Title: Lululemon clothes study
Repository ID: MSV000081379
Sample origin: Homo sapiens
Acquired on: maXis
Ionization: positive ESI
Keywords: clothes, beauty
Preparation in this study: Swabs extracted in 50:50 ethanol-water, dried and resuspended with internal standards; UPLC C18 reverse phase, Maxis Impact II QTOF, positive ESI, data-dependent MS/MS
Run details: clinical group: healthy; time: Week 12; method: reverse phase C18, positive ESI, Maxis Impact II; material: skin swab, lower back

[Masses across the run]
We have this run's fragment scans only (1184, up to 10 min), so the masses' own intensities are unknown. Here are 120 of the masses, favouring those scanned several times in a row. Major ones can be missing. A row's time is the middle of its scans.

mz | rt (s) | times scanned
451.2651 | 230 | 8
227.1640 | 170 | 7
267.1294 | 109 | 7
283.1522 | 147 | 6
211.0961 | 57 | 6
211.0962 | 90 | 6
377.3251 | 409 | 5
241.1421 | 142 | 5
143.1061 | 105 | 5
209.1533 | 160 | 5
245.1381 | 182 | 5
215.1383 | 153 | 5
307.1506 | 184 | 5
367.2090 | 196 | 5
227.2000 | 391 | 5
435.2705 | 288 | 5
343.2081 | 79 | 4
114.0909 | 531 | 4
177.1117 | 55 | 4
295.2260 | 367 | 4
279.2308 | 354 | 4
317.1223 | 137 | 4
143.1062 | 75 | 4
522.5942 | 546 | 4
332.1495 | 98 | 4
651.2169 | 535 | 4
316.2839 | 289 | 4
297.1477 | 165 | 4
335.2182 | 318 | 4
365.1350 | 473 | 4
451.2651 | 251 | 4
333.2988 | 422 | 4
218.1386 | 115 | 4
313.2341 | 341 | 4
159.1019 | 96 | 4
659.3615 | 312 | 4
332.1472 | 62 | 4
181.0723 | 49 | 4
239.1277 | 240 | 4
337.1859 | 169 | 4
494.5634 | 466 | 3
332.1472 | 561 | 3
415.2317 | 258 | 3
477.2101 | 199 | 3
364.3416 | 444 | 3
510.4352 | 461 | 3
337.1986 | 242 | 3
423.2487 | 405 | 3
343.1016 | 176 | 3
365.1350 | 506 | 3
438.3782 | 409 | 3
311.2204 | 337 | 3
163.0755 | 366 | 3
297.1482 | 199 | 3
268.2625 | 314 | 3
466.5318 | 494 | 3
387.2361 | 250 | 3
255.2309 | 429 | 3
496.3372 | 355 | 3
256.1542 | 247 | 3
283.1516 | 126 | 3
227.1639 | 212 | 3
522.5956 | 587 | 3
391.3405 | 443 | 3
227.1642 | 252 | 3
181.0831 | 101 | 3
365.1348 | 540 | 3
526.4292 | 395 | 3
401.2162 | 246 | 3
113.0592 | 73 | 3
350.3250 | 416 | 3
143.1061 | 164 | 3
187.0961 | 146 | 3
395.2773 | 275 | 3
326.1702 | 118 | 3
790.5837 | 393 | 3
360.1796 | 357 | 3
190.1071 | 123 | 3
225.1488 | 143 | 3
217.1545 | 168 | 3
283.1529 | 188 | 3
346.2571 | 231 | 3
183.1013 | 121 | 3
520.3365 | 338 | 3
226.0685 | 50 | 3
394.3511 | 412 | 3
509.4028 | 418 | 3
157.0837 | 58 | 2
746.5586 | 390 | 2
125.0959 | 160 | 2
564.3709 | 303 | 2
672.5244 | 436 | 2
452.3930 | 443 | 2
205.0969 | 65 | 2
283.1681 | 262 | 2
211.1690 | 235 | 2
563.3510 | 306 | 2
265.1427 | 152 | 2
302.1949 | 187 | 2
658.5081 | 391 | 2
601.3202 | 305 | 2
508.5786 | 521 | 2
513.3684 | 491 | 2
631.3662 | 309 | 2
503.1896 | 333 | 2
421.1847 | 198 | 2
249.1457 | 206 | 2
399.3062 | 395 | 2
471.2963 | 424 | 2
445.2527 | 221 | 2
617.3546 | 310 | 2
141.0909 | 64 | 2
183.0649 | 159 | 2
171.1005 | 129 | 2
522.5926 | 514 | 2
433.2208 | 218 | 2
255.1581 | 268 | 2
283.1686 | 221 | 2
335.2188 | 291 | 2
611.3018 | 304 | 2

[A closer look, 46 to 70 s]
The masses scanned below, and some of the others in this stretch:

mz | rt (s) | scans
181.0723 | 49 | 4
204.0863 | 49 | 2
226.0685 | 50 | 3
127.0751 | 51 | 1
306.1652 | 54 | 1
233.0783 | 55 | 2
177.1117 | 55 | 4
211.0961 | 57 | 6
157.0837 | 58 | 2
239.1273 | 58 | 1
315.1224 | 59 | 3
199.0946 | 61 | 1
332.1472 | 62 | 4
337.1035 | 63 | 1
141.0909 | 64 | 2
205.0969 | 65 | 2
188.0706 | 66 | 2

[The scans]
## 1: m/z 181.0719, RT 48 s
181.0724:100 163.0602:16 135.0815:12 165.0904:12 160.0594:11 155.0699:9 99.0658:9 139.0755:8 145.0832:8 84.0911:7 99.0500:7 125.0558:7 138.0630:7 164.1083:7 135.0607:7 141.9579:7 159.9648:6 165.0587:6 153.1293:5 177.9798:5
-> Best ion formula, uncertain: C7H9N4O2+. This scan alone may not settle the call.

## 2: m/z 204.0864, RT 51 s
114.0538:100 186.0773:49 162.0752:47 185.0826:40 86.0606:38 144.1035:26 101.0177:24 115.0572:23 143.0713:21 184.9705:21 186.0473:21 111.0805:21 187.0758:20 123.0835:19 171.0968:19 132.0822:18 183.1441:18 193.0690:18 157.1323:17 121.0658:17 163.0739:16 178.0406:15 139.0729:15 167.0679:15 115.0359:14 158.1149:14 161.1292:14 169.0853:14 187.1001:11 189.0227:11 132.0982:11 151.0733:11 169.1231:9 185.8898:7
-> Best ion formula, uncertain: C8H14NO5+.

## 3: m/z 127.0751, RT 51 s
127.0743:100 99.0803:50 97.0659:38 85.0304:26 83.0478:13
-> Ion C7H11O2+, likely [M+H]+ of C7H10O2; structure open. (p = 0.88).
Peaks:
- 83.0478: C5H7O+ loss of C2H4O
- 97.0659: C6H9O+ loss of CH2O
- 99.0803: C6H11O+ loss of CO
- 127.0743: C7H11O2+ (precursor)
Possible structures for C7H10O2 [M+H]+ (probability):
- 6,7-dimethyl-2,4-dioxabicyclo[3.2.0]hept-1(5)-ene, CC1C2=C(OCO2)C1C (0.26)
- 6-oxohept-3-enal, CC(=O)CC=CCC=O (0.09)
- 5-prop-2-enylidene-1,3-dioxane, C=CC=C1COCOC1 (0.07)
- 4-but-3-enyl-1,3-dioxole, C=CCCC1=COCO1 (0.04)
- not listed (0.54)

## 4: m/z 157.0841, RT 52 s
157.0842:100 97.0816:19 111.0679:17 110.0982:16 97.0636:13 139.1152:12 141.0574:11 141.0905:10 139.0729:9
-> Best ion formula, uncertain: C6H14NaO3+. This scan alone may not settle the call.

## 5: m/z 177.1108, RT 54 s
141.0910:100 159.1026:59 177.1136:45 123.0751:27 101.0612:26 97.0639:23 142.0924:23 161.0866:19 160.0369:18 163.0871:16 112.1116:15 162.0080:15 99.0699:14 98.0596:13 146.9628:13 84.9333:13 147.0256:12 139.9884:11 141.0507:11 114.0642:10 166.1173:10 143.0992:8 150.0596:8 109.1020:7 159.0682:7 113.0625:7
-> Best ion formula, uncertain: C8H17O4+.

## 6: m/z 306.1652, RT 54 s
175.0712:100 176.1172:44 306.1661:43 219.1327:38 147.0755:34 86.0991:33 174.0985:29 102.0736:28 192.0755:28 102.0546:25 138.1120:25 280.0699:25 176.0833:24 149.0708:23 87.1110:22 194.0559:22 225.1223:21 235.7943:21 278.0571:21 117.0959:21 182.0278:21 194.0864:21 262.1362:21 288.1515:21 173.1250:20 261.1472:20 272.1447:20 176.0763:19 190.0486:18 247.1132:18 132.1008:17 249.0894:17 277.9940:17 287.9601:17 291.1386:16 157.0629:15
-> Best ion formula, uncertain: C12H24N3O6+. This scan alone may not settle the call.

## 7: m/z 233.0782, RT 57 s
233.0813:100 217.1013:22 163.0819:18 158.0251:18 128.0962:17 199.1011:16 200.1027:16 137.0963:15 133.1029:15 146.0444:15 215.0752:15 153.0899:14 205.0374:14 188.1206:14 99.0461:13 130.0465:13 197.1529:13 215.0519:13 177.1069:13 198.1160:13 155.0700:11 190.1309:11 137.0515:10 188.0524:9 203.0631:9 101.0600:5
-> Best ion formula, uncertain: C11H14NaO4+. This ion alone may not settle the call. Some main peaks are unassigned, so the spectrum may be mixed.

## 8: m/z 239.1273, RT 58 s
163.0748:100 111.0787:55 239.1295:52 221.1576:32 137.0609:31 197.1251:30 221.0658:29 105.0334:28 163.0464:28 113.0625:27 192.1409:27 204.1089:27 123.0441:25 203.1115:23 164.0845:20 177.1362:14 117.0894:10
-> Best ion formula, uncertain: C13H19O4+. This spectrum alone may not be enough to confirm it. (p = 0.62).
Peaks:
- 105.0334: C7H5O+
- 111.0787: C7H11O+
- 117.0894: C6H13O2+
- 123.0441: C7H7O2+
- 137.0609: C8H9O2+
- 163.0748: C10H11O2+ loss of C3H8O2
- 239.1295: C13H19O4+ (precursor)
Possible structures for C13H18O4 [M+H]+ (probability):
- 3-(3-hydroxypropoxy)propyl benzoate, O=C(OCCCOCCCO)c1ccccc1 (0.09)
- 1-(2-hydroxypropoxy)propan-2-yl benzoate, CC(O)COCC(C)OC(=O)c1ccccc1 (0.05)
- 1-(1-hydroxypropan-2-yloxy)propan-2-yl benzoate, CC(CO)OCC(C)OC(=O)c1ccccc1 (0.04)
- 2-(2-hydroxypropoxy)propyl benzoate, CC(O)COC(C)COC(=O)c1ccccc1 (0.03)
- not listed (0.79)

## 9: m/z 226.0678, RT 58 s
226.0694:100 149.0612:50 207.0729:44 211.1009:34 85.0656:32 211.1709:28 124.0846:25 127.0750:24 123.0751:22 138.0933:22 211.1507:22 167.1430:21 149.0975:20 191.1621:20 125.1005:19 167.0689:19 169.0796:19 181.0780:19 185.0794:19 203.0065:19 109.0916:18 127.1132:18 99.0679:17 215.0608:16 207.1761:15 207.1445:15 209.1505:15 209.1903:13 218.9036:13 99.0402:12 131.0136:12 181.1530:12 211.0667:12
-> Best ion formula, uncertain: C8H13NNaO5+. This ion alone may not settle the call. Some main peaks are unassigned, so the spectrum may be mixed.

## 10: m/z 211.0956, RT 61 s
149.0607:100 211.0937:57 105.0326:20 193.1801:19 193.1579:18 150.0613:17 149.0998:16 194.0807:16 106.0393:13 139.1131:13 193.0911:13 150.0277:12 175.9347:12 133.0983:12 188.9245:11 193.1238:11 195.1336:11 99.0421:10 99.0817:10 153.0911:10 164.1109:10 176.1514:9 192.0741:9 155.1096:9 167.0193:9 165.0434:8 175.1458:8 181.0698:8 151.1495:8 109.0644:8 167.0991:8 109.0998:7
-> Ranked ion formulas (unconfirmed): C11H15O4+ 0.26.

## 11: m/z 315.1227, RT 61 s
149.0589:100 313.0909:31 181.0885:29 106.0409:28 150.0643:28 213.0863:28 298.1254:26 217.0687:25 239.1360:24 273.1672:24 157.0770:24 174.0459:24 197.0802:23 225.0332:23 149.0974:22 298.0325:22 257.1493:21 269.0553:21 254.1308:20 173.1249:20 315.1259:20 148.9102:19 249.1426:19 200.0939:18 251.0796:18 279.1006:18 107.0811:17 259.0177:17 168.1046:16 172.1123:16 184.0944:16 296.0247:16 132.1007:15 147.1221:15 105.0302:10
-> Best ion formula, uncertain: C18H19O5+. This scan alone may not settle the call. Some main peaks are unassigned, so the spectrum may be mixed.

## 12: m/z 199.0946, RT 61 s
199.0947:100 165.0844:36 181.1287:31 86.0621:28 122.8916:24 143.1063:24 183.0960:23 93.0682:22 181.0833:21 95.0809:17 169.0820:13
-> Best ion formula, uncertain: C10H15O4+. This scan alone may not settle the call.

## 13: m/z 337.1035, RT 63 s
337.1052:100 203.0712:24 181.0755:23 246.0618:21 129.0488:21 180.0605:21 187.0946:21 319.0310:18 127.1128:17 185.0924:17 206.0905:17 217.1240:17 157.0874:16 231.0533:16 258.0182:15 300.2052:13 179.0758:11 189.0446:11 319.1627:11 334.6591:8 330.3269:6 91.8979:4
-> Ion formula C18H18NaO5+; adduct and structure open. This ion alone may not settle the call.

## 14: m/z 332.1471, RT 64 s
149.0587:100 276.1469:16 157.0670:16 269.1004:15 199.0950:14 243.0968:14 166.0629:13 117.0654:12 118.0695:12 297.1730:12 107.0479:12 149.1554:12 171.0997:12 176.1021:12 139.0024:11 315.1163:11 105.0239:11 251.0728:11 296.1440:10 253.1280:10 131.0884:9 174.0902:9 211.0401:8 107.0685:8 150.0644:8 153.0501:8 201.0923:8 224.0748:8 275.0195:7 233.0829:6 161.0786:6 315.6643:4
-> Best ion formula, uncertain: C18H22NO5+. This scan alone may not settle the call. (p = 0.80).
Peaks:
- 107.0479: C7H7O+
- 107.0685: C4H11O3+
- 149.0587: C9H9O2+
- 171.0997: C9H15O3+
- 174.0902: C11H12NO+
- 199.0950: C10H15O4+
- 201.0923: C13H13O2+
- 233.0829: C13H13O4+ loss of C5H9NO
- 251.0728: C16H11O3+

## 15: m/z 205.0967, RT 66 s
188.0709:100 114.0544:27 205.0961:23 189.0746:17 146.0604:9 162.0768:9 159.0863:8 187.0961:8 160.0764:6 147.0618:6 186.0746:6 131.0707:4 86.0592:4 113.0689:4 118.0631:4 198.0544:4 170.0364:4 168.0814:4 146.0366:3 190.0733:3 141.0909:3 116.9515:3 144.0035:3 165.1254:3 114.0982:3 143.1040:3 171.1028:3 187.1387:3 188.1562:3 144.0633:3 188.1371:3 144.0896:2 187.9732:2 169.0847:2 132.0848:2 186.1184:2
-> Ion C11H13N2O2+, likely [M+H]+ of C11H12N2O2; structure open. This scan alone may not settle the call. (p = 0.92).
Peaks:
- 114.0544: C5H8NO2+ loss of C6H5N
- 146.0604: C9H8NO+ loss of C2H5NO
- 160.0764: C10H10NO+ loss of CH3NO
- 188.0709: C11H10NO2+ loss of NH3
- 205.0961: C11H13N2O2+ (precursor)
Possible structures for C11H12N2O2 [M+H]+ (probability):
- 2-(1H-indol-3-ylmethylamino)acetic acid, O=C(O)CNCc1c[nH]c2ccccc12 (0.39)
- Tryptophan, NC(Cc1c[nH]c2ccccc12)C(=O)O (0.13)
- not listed (0.48)

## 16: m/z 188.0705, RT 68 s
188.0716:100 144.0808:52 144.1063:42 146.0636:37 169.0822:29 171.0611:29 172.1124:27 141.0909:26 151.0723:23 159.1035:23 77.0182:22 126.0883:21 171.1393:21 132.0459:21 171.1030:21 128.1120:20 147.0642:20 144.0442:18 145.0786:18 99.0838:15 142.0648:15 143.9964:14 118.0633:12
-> Elutes with scan 15, and the two masses fit one molecule, C11H12N2O2, as [M+H]+ there and [M+H-NH3]+ here. That would make the ion C11H10NO2+.

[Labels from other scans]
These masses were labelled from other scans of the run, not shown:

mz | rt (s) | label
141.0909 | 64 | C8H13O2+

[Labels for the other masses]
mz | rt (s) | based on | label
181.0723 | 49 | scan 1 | tentatively C7H9N4O2+
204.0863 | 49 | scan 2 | tentatively C8H14NO5+
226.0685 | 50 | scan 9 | tentatively C8H13NNaO5+ (the spectrum may be mixed)
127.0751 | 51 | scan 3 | probably C7H10O2 [M+H]+
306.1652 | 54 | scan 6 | tentatively C12H24N3O6+
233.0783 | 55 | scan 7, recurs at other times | tentatively C11H14NaO4+ (the spectrum may be mixed) (perhaps background, or a peak's tail)
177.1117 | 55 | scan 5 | tentatively C8H17O4+
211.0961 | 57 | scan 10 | unknown
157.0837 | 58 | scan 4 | tentatively C6H14NaO3+
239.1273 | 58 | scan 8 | tentatively C13H19O4+
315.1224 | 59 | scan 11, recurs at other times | tentatively C18H19O5+ (the spectrum may be mixed) (perhaps background, or a peak's tail)
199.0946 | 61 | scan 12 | tentatively C10H15O4+
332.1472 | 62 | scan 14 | tentatively C18H22NO5+
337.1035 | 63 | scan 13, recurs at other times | probably C18H18NaO5+ (perhaps background, or a peak's tail)
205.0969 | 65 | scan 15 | probably C11H12N2O2 [M+H]+
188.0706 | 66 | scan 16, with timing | probably [M+H-NH3]+ of the molecule that gives 205.0969 (C11H12N2O2)

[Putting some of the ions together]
- At 65 s, 2 masses probably come from one molecule, C11H12N2O2: 205.0969 [M+H]+ and 188.0706 [M+H-NH3]+.